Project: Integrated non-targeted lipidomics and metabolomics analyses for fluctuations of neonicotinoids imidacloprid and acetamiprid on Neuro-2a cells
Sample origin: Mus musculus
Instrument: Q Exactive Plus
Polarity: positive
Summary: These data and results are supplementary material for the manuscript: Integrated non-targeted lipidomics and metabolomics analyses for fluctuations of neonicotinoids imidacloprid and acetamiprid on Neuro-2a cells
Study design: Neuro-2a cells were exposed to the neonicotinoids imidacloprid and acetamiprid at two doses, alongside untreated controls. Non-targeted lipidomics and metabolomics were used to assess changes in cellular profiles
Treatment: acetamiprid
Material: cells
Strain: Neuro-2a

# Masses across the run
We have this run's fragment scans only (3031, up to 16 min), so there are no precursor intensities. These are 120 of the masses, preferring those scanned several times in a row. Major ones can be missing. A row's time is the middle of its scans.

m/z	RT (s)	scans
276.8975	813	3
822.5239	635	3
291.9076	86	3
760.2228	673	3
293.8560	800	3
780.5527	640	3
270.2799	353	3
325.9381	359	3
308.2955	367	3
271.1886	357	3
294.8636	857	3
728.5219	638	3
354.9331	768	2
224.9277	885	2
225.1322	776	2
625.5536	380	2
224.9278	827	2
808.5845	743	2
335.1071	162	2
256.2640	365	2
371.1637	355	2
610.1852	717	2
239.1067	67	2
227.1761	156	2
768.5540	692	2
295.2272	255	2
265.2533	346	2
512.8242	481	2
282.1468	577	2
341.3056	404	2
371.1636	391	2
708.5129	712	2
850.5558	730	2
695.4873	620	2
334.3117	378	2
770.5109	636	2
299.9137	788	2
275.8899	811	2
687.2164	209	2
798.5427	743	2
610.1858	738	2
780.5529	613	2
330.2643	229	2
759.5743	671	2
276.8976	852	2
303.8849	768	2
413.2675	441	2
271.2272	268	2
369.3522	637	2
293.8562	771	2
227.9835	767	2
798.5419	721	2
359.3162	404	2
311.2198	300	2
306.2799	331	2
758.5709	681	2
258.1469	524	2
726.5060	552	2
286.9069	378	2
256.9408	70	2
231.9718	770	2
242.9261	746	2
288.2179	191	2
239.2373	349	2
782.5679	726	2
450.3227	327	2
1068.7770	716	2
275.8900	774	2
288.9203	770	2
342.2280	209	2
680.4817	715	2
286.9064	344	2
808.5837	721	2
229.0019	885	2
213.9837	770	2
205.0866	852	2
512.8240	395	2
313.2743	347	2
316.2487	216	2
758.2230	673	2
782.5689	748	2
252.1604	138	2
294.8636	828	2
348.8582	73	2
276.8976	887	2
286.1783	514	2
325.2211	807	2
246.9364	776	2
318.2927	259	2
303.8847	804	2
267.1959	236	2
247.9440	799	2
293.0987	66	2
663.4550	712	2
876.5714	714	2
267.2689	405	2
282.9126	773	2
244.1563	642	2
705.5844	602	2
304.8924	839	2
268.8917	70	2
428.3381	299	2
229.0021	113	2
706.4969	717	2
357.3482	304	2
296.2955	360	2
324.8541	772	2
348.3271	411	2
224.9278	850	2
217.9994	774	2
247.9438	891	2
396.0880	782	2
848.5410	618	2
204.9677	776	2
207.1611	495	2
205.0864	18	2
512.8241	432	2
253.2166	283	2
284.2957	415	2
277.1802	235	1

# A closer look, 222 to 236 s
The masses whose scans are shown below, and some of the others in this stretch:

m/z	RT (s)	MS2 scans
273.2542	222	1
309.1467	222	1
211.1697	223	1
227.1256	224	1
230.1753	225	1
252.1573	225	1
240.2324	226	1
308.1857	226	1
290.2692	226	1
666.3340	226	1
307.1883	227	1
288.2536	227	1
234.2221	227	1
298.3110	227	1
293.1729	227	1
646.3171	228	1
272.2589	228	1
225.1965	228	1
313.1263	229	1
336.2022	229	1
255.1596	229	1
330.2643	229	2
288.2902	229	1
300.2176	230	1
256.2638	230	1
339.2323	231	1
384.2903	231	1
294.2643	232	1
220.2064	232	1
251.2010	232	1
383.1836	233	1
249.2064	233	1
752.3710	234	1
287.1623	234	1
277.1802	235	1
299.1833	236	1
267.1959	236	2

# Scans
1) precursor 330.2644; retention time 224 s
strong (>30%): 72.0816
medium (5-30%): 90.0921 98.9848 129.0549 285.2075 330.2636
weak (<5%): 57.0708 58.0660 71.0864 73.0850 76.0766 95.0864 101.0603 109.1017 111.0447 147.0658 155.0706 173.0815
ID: Tentative composition C18H36NO4+. (p = 0.78).
Peak assignments:
- m/z 330.2636 precursor
- m/z 285.2075 C16H29O4+ (C2H7N lost)
- m/z 173.0815 C8H13O4+
- m/z 129.0549 C6H9O3+
- m/z 90.0921 C4H12NO+
- m/z 72.0816 C4H10N+

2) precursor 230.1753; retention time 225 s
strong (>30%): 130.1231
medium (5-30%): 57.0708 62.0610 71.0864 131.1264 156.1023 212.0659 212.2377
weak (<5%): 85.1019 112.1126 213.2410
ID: [M+H]+ of C12H23NO3: Icaridin, CCC(C)OC(=O)N1CCCCC1CCO. (p = 1.00).
Chance of each structure for C12H23NO3 [M+H]+:
- Icaridin, CCC(C)OC(=O)N1CCCCC1CCO 1.00
- other 0.00
Peak assignments:
- m/z 156.1023 C8H14NO2+ (*C(=O)N1CCCCC1CCO)
- m/z 130.1231 C7H16NO+ (*N1CCCCC1CCO)
- m/z 85.1019 C6H13+
- m/z 71.0864 C5H11+
- m/z 62.0610 C2H8NO+
- m/z 57.0708 C4H9+ (*C(C)CC)

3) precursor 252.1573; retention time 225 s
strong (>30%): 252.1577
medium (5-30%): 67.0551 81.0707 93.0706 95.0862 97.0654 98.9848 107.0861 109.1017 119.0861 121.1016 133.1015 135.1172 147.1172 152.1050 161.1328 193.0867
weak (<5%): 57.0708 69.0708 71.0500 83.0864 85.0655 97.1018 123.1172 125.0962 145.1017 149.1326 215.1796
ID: Comes out with scan 2, and together they fit one molecule, C12H23NO3, as [M+H]+ there and [M+Na]+ here. [M+Na]+ of C12H23NO3: Icaridin, CCC(C)OC(=O)N1CCCCC1CCO. Another ion of the same compound would help confirm this. (p = 0.93).
Peak assignments:
- m/z 252.1577 precursor
- m/z 161.1328 C12H17+
- m/z 152.1050 C7H15NNaO+
- m/z 149.1326 C11H17+
- m/z 147.1172 C11H15+
- m/z 145.1017 C11H13+
- m/z 135.1172 C10H15+
- m/z 133.1015 C10H13+
- m/z 125.0962 C8H13O+
- m/z 123.1172 C9H15+
- m/z 121.1016 C9H13+
- m/z 119.0861 C9H11+
- m/z 109.1017 C8H13+
- m/z 107.0861 C8H11+
- m/z 97.1018 C7H13+
- m/z 97.0654 C6H9O+
- m/z 95.0862 C7H11+
- m/z 93.0706 C7H9+
- m/z 85.0655 C5H9O+
- m/z 83.0864 C6H11+
- m/z 81.0707 C6H9+
- m/z 71.0500 C4H7O+
- m/z 69.0708 C5H9+
- m/z 67.0551 C5H7+
- m/z 57.0708 C4H9+ (*C(C)CC)

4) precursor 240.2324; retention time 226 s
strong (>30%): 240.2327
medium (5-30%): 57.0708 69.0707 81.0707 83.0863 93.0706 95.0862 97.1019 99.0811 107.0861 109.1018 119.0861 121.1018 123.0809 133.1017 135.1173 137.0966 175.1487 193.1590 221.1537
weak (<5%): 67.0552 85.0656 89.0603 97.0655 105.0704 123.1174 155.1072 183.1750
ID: Tentative composition C15H30NO+. (p = 0.80).
Peak assignments:
- m/z 240.2327 precursor
- m/z 183.1750 C12H23O+ (C3H7N lost)
- m/z 123.1174 C9H15+
- m/z 123.0809 C8H11O+
- m/z 121.1018 C9H13+
- m/z 119.0861 C9H11+
- m/z 109.1018 C8H13+
- m/z 107.0861 C8H11+
- m/z 105.0704 C8H9+
- m/z 99.0811 C6H11O+
- m/z 97.1019 C7H13+
- m/z 97.0655 C6H9O+
- m/z 95.0862 C7H11+
- m/z 93.0706 C7H9+
- m/z 85.0656 C5H9O+
- m/z 83.0863 C6H11+
- m/z 81.0707 C6H9+
- m/z 69.0707 C5H9+
- m/z 67.0552 C5H7+
- m/z 57.0708 C4H9+

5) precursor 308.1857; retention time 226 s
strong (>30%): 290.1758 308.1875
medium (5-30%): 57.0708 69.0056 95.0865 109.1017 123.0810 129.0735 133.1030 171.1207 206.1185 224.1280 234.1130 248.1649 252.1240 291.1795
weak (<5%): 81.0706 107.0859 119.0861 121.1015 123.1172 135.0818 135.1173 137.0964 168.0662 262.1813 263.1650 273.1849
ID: Tentative composition C17H26NO4+. (p = 0.59).
Peak assignments:
- m/z 308.1875 precursor
- m/z 290.1758 C17H24NO3+ (H2O lost)
- m/z 263.1650 C16H23O3+ (CH3NO lost)
- m/z 262.1813 C16H24NO2+ (CH2O2 lost)
- m/z 252.1240 C13H18NO4+ (C4H8 lost)
- m/z 248.1649 C15H22NO2+ (C2H4O2 lost)
- m/z 234.1130 C13H16NO3+ (C4H10O lost)
- m/z 206.1185 C12H16NO2+
- m/z 168.0662 C8H10NO3+
- m/z 137.0964 C9H13O+
- m/z 123.0810 C8H11O+
- m/z 121.1015 C9H13+
- m/z 109.1017 C8H13+
- m/z 95.0865 C7H11+
- m/z 81.0706 C6H9+
- m/z 57.0708 C4H9+

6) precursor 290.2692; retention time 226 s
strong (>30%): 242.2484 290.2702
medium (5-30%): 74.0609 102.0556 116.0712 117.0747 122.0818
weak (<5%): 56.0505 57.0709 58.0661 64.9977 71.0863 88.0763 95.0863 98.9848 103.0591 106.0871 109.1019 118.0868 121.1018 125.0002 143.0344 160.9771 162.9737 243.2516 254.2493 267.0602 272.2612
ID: Ion formula C16H36NO3+; adduct and structure open. (p = 0.99).
Peak assignments:
- m/z 290.2702 precursor
- m/z 254.2493 C16H32NO+ (2 H2O lost)
- m/z 242.2484 C15H32NO+ (CH4O2 lost)
- m/z 122.0818 C4H12NO3+
- m/z 121.1018 C9H13+
- m/z 118.0868 C5H12NO2+
- m/z 116.0712 C5H10NO2+
- m/z 109.1019 C8H13+
- m/z 106.0871 C4H12NO2+
- m/z 102.0556 C4H8NO2+
- m/z 95.0863 C7H11+
- m/z 88.0763 C4H10NO+
- m/z 74.0609 C3H8NO+
- m/z 71.0863 C5H11+
- m/z 58.0661 C3H8N+
- m/z 57.0709 C4H9+
- m/z 56.0505 C3H6N+

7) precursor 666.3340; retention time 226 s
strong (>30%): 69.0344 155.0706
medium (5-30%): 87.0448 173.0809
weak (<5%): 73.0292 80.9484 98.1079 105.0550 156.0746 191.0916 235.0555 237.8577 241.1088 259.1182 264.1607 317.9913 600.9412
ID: Likely formula C30H48O15 ([M+NH4]+, ion C30H52NO15+). (p = 0.95). Likely class: Carboxylic acids and derivatives.
Chance of each structure for C30H48O15 [M+NH4]+:
- CCOC(=O)CC(C)OC(=O)CC(C)OC(=O)CC(C)OC(=O)CC(C)OC(=O)CC(C)OC(=O)CC(C)OC(=O)CC(C)O (in silico) 0.17
- other 0.83
Peak assignments:
- m/z 173.0809 C8H13O4+
- m/z 155.0706 C8H11O3+
- m/z 87.0448 C4H7O2+
- m/z 69.0344 C4H5O+

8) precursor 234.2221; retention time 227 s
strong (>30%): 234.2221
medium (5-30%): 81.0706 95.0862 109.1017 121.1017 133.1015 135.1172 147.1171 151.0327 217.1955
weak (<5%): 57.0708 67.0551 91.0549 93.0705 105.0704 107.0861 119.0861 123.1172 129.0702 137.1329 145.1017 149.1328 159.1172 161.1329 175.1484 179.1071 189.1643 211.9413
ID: Ion formula C16H28N+; adduct and structure open. (p = 0.97).
Peak assignments:
- m/z 234.2221 precursor
- m/z 217.1955 C16H25+ (NH3 lost)
- m/z 189.1643 C14H21+ (C2H7N lost)
- m/z 175.1484 C13H19+ (C3H9N lost)
- m/z 161.1329 C12H17+ (C4H11N lost)
- m/z 149.1328 C11H17+ (C5H11N lost)
- m/z 147.1171 C11H15+ (C5H13N lost)
- m/z 137.1329 C10H17+ (C6H11N lost)
- m/z 135.1172 C10H15+ (C6H13N lost)
- m/z 133.1015 C10H13+
- m/z 123.1172 C9H15+
- m/z 121.1017 C9H13+
- m/z 119.0861 C9H11+
- m/z 109.1017 C8H13+
- m/z 107.0861 C8H11+
- m/z 105.0704 C8H9+
- m/z 95.0862 C7H11+
- m/z 93.0705 C7H9+
- m/z 91.0549 C7H7+
- m/z 81.0706 C6H9+
- m/z 67.0551 C5H7+
- m/z 57.0708 C4H9+

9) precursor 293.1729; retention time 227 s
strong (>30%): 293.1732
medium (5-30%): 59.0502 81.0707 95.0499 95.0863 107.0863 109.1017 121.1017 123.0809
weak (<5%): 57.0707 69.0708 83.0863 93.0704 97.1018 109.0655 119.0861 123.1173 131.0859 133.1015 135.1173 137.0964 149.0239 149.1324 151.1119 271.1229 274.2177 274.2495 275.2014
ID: Tentative composition C15H26NaO4+. This scan alone may not settle the call. (p = 0.77).
Chance of each structure for C15H26O4 [M+Na]+:
- CC1CCC2C(C)(C)CC(C)(CO)C2(O)C1C(=O)O 0.15
- other 0.85
Peak assignments:
- m/z 293.1732 precursor
- m/z 151.1119 C10H15O+
- m/z 149.1324 C11H17+
- m/z 137.0964 C9H13O+
- m/z 135.1173 C10H15+
- m/z 133.1015 C10H13+
- m/z 131.0859 C10H11+
- m/z 123.1173 C9H15+
- m/z 123.0809 C8H11O+
- m/z 121.1017 C9H13+
- m/z 119.0861 C9H11+
- m/z 109.1017 C8H13+
- m/z 109.0655 C7H9O+
- m/z 107.0863 C8H11+
- m/z 97.1018 C7H13+
- m/z 95.0863 C7H11+
- m/z 95.0499 C6H7O+
- m/z 93.0704 C7H9+
- m/z 83.0863 C6H11+
- m/z 81.0707 C6H9+
- m/z 69.0708 C5H9+
- m/z 59.0502 C3H7O+
- m/z 57.0707 C4H9+

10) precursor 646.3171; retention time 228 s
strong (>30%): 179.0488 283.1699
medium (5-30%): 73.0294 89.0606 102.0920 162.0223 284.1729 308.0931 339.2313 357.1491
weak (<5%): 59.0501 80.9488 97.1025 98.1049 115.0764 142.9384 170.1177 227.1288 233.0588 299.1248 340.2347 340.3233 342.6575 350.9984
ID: Fragments with one fitting formula: 102.0920 C5H12NO+, 89.0606 C4H9O2+, 73.0294 C3H5O2+. Ranked ion formulas (unconfirmed): C33H48N3O8S+, score 0.09. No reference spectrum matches.

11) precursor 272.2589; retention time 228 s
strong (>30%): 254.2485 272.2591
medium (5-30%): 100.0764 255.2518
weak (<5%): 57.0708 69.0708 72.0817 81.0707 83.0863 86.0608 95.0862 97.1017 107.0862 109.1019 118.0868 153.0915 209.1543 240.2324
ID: Likely formula C16H33NO2 ([M+H]+, ion C16H34NO2+). (p = 0.78).
Chance of each structure for C16H33NO2 [M+H]+:
- CCCCCCCCCCCCN1CCOC(O)C1 (in silico) 0.11
- other 0.89
Peak assignments:
- m/z 272.2591 precursor
- m/z 254.2485 C16H32NO+ (H2O lost)
- m/z 100.0764 C5H10NO+

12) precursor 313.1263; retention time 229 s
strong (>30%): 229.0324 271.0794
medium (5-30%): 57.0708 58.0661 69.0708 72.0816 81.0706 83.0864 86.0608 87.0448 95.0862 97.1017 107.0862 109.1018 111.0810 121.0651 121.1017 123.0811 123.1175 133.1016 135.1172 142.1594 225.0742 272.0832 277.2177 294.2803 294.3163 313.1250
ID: Tentative composition C13H22NaO7+. The call may need more than this one scan. (p = 0.77).
Peak assignments:
- m/z 313.1250 precursor
- m/z 271.0794 C10H16NaO7+ (C3H6 lost)
- m/z 229.0324 C7H10NaO7+ (C6H12 lost)
- m/z 225.0742 C9H14NaO5+ (C4H8O2 lost)
- m/z 135.1172 C10H15+
- m/z 133.1016 C10H13+
- m/z 123.1175 C9H15+
- m/z 123.0811 C8H11O+
- m/z 121.1017 C9H13+
- m/z 121.0651 C8H9O+
- m/z 111.0810 C7H11O+
- m/z 109.1018 C8H13+
- m/z 107.0862 C8H11+
- m/z 97.1017 C7H13+
- m/z 95.0862 C7H11+
- m/z 87.0448 C4H7O2+
- m/z 83.0864 C6H11+
- m/z 81.0706 C6H9+
- m/z 69.0708 C5H9+
- m/z 57.0708 C4H9+

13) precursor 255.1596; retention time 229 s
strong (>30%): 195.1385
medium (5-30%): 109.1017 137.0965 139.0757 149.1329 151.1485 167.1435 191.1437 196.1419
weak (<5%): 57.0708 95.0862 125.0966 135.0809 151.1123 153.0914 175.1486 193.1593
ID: Ion formula C14H23O4+; adduct and structure open. (p = 0.99).
Peak assignments:
- m/z 195.1385 C12H19O2+ (C2H4O2 lost)
- m/z 193.1593 C13H21O+ (CH2O3 lost)
- m/z 191.1437 C13H19O+ (CH2O2 + H2O lost)
- m/z 167.1435 C11H19O+ (C3H4O3 lost)
- m/z 151.1485 C11H19+
- m/z 149.1329 C11H17+
- m/z 139.0757 C8H11O2+
- m/z 137.0965 C9H13O+
- m/z 109.1017 C8H13+
- m/z 57.0708 C4H9+

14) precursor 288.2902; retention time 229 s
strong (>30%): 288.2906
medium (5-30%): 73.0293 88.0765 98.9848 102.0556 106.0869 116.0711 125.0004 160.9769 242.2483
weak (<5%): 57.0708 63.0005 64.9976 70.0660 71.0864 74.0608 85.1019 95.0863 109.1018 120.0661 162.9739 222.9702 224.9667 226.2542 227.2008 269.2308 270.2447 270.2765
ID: Ion formula C17H38NO2+; adduct and structure open. (p = 0.99).
Peak assignments:
- m/z 288.2906 precursor
- m/z 242.2483 C15H32NO+ (C2H6O lost)
- m/z 226.2542 C15H32N+ (C2H6O2 lost)
- m/z 95.0863 C7H11+
- m/z 85.1019 C6H13+
- m/z 73.0293 C3H5O2+
- m/z 71.0864 C5H11+
- m/z 57.0708 C4H9+

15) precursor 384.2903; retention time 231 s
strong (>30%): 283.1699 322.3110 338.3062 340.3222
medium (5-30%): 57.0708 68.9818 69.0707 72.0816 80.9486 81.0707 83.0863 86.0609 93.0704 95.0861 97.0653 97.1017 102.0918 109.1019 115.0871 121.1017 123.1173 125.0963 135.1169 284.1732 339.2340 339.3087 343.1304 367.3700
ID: Tentative composition C25H38NO2+. (p = 0.53).
Peak assignments:
- m/z 339.2340 C23H31O2+ (C2H7N lost)
- m/z 283.1699 C19H23O2+
- m/z 135.1169 C10H15+
- m/z 125.0963 C8H13O+
- m/z 123.1173 C9H15+
- m/z 121.1017 C9H13+
- m/z 109.1019 C8H13+
- m/z 102.0918 C5H12NO+
- m/z 97.1017 C7H13+
- m/z 97.0653 C6H9O+
- m/z 95.0861 C7H11+
- m/z 93.0704 C7H9+
- m/z 86.0609 C4H8NO+
- m/z 83.0863 C6H11+
- m/z 81.0707 C6H9+
- m/z 72.0816 C4H10N+
- m/z 69.0707 C5H9+
- m/z 57.0708 C4H9+

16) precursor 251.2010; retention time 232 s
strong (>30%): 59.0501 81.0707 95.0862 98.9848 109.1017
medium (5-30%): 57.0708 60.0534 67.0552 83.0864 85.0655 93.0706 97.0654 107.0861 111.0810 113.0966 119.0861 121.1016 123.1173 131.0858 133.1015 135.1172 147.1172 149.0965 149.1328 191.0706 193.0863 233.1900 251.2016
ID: Likely formula C16H26O2 ([M+H]+, ion C16H27O2+). (p = 0.82).
Peak assignments:
- m/z 251.2016 precursor
- m/z 149.1328 C11H17+
- m/z 149.0965 C10H13O+
- m/z 147.1172 C11H15+
- m/z 135.1172 C10H15+
- m/z 133.1015 C10H13+
- m/z 131.0858 C10H11+
- m/z 123.1173 C9H15+
- m/z 121.1016 C9H13+
- m/z 119.0861 C9H11+
- m/z 113.0966 C7H13O+
- m/z 111.0810 C7H11O+
- m/z 109.1017 C8H13+
- m/z 107.0861 C8H11+
- m/z 97.0654 C6H9O+
- m/z 95.0862 C7H11+
- m/z 93.0706 C7H9+
- m/z 85.0655 C5H9O+
- m/z 83.0864 C6H11+
- m/z 81.0707 C6H9+
- m/z 67.0552 C5H7+
- m/z 59.0501 C3H7O+
- m/z 57.0708 C4H9+

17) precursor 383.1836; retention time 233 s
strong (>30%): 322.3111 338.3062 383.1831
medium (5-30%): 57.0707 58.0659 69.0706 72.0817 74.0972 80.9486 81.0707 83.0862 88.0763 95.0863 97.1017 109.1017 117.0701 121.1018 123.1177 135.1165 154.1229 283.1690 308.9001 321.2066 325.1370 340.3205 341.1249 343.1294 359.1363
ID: Fragments with one fitting formula: 123.1177 C9H15+, 121.1018 C9H13+, 117.0701 C9H9+, 109.1017 C8H13+, 97.1017 C7H13+, 95.0863 C7H11+, 88.0763 C4H10NO+, 83.0862 C6H11+, 81.0707 C6H9+, 74.0972 C4H12N+, 72.0817 C4H10N+, 69.0706 C5H9+, 58.0659 C3H8N+, 57.0707 C4H9+. No confident formula. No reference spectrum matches.

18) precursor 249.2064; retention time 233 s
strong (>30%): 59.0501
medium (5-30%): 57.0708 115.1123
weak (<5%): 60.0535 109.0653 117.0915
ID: Likely formula C13H28O4 ([M+H]+, ion C13H29O4+). (p = 0.99). Likely class: Organooxygen compounds.
Chance of each structure for C13H28O4 [M+H]+:
- Tri(propylene glycol) butyl ether, CCCCOCC(C)OCC(C)OCC(C)O 0.11
- 2-[2-(2-butoxypropoxy)propoxy]propan-1-ol, CCCCOC(C)COC(C)COC(C)CO 0.04
- 3-[3-(3-butoxypropoxy)propoxy]propan-1-ol, CCCCOCCCOCCCOCCCO 0.03
- other 0.82
Peak assignments:
- m/z 115.1123 C7H15O+
- m/z 59.0501 C3H7O+
- m/z 57.0708 C4H9+

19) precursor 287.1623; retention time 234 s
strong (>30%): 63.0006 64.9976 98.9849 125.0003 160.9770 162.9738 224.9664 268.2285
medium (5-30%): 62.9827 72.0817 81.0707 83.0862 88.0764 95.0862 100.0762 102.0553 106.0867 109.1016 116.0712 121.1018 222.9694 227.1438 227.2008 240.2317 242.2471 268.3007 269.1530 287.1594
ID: Appears at about the same time as scan 18, and the two masses fit one molecule, C13H28O4, as [M+H]+ there and [M+K]+ here. So this ion is probably C13H28KO4+.

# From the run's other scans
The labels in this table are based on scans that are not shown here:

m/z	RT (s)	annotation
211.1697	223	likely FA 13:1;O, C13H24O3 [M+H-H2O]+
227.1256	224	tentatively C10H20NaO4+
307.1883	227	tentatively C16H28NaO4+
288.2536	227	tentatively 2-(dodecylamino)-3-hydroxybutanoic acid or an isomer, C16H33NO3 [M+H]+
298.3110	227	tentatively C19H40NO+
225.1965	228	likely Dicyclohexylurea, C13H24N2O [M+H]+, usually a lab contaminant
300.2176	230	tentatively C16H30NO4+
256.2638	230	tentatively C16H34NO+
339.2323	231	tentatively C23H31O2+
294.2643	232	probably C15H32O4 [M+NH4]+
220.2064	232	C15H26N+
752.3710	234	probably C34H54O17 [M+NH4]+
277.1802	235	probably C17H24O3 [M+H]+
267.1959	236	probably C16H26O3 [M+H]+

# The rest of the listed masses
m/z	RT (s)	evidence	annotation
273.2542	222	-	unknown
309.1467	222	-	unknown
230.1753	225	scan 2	Icaridin, C12H23NO3 [M+H]+
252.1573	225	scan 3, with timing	probably [M+Na]+ of the molecule that gives 230.1753 (Icaridin)
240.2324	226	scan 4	tentatively C15H30NO+
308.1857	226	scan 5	tentatively C17H26NO4+
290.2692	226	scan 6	C16H36NO3+
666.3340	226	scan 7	probably C30H48O15 [M+NH4]+
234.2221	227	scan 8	C16H28N+
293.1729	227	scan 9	tentatively C15H26NaO4+
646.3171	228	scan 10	unknown
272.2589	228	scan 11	probably C16H33NO2 [M+H]+
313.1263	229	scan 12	tentatively C13H22NaO7+
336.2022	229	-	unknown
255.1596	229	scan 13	C14H23O4+
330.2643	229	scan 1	tentatively C18H36NO4+
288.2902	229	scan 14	C17H38NO2+
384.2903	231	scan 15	tentatively C25H38NO2+
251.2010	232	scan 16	probably C16H26O2 [M+H]+
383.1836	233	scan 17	unknown
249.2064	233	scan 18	probably C13H28O4 [M+H]+
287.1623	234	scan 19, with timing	probably [M+K]+ of the molecule that gives 249.2064 (C13H28O4)
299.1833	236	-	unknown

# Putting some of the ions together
- At 225 s, 2 masses probably come from one molecule, Icaridin (C12H23NO3): 230.1753 [M+H]+ and 252.1573 [M+Na]+.
- At 233 s, 2 masses probably come from one molecule, C13H28O4: 249.2064 [M+H]+ and 287.1623 [M+K]+.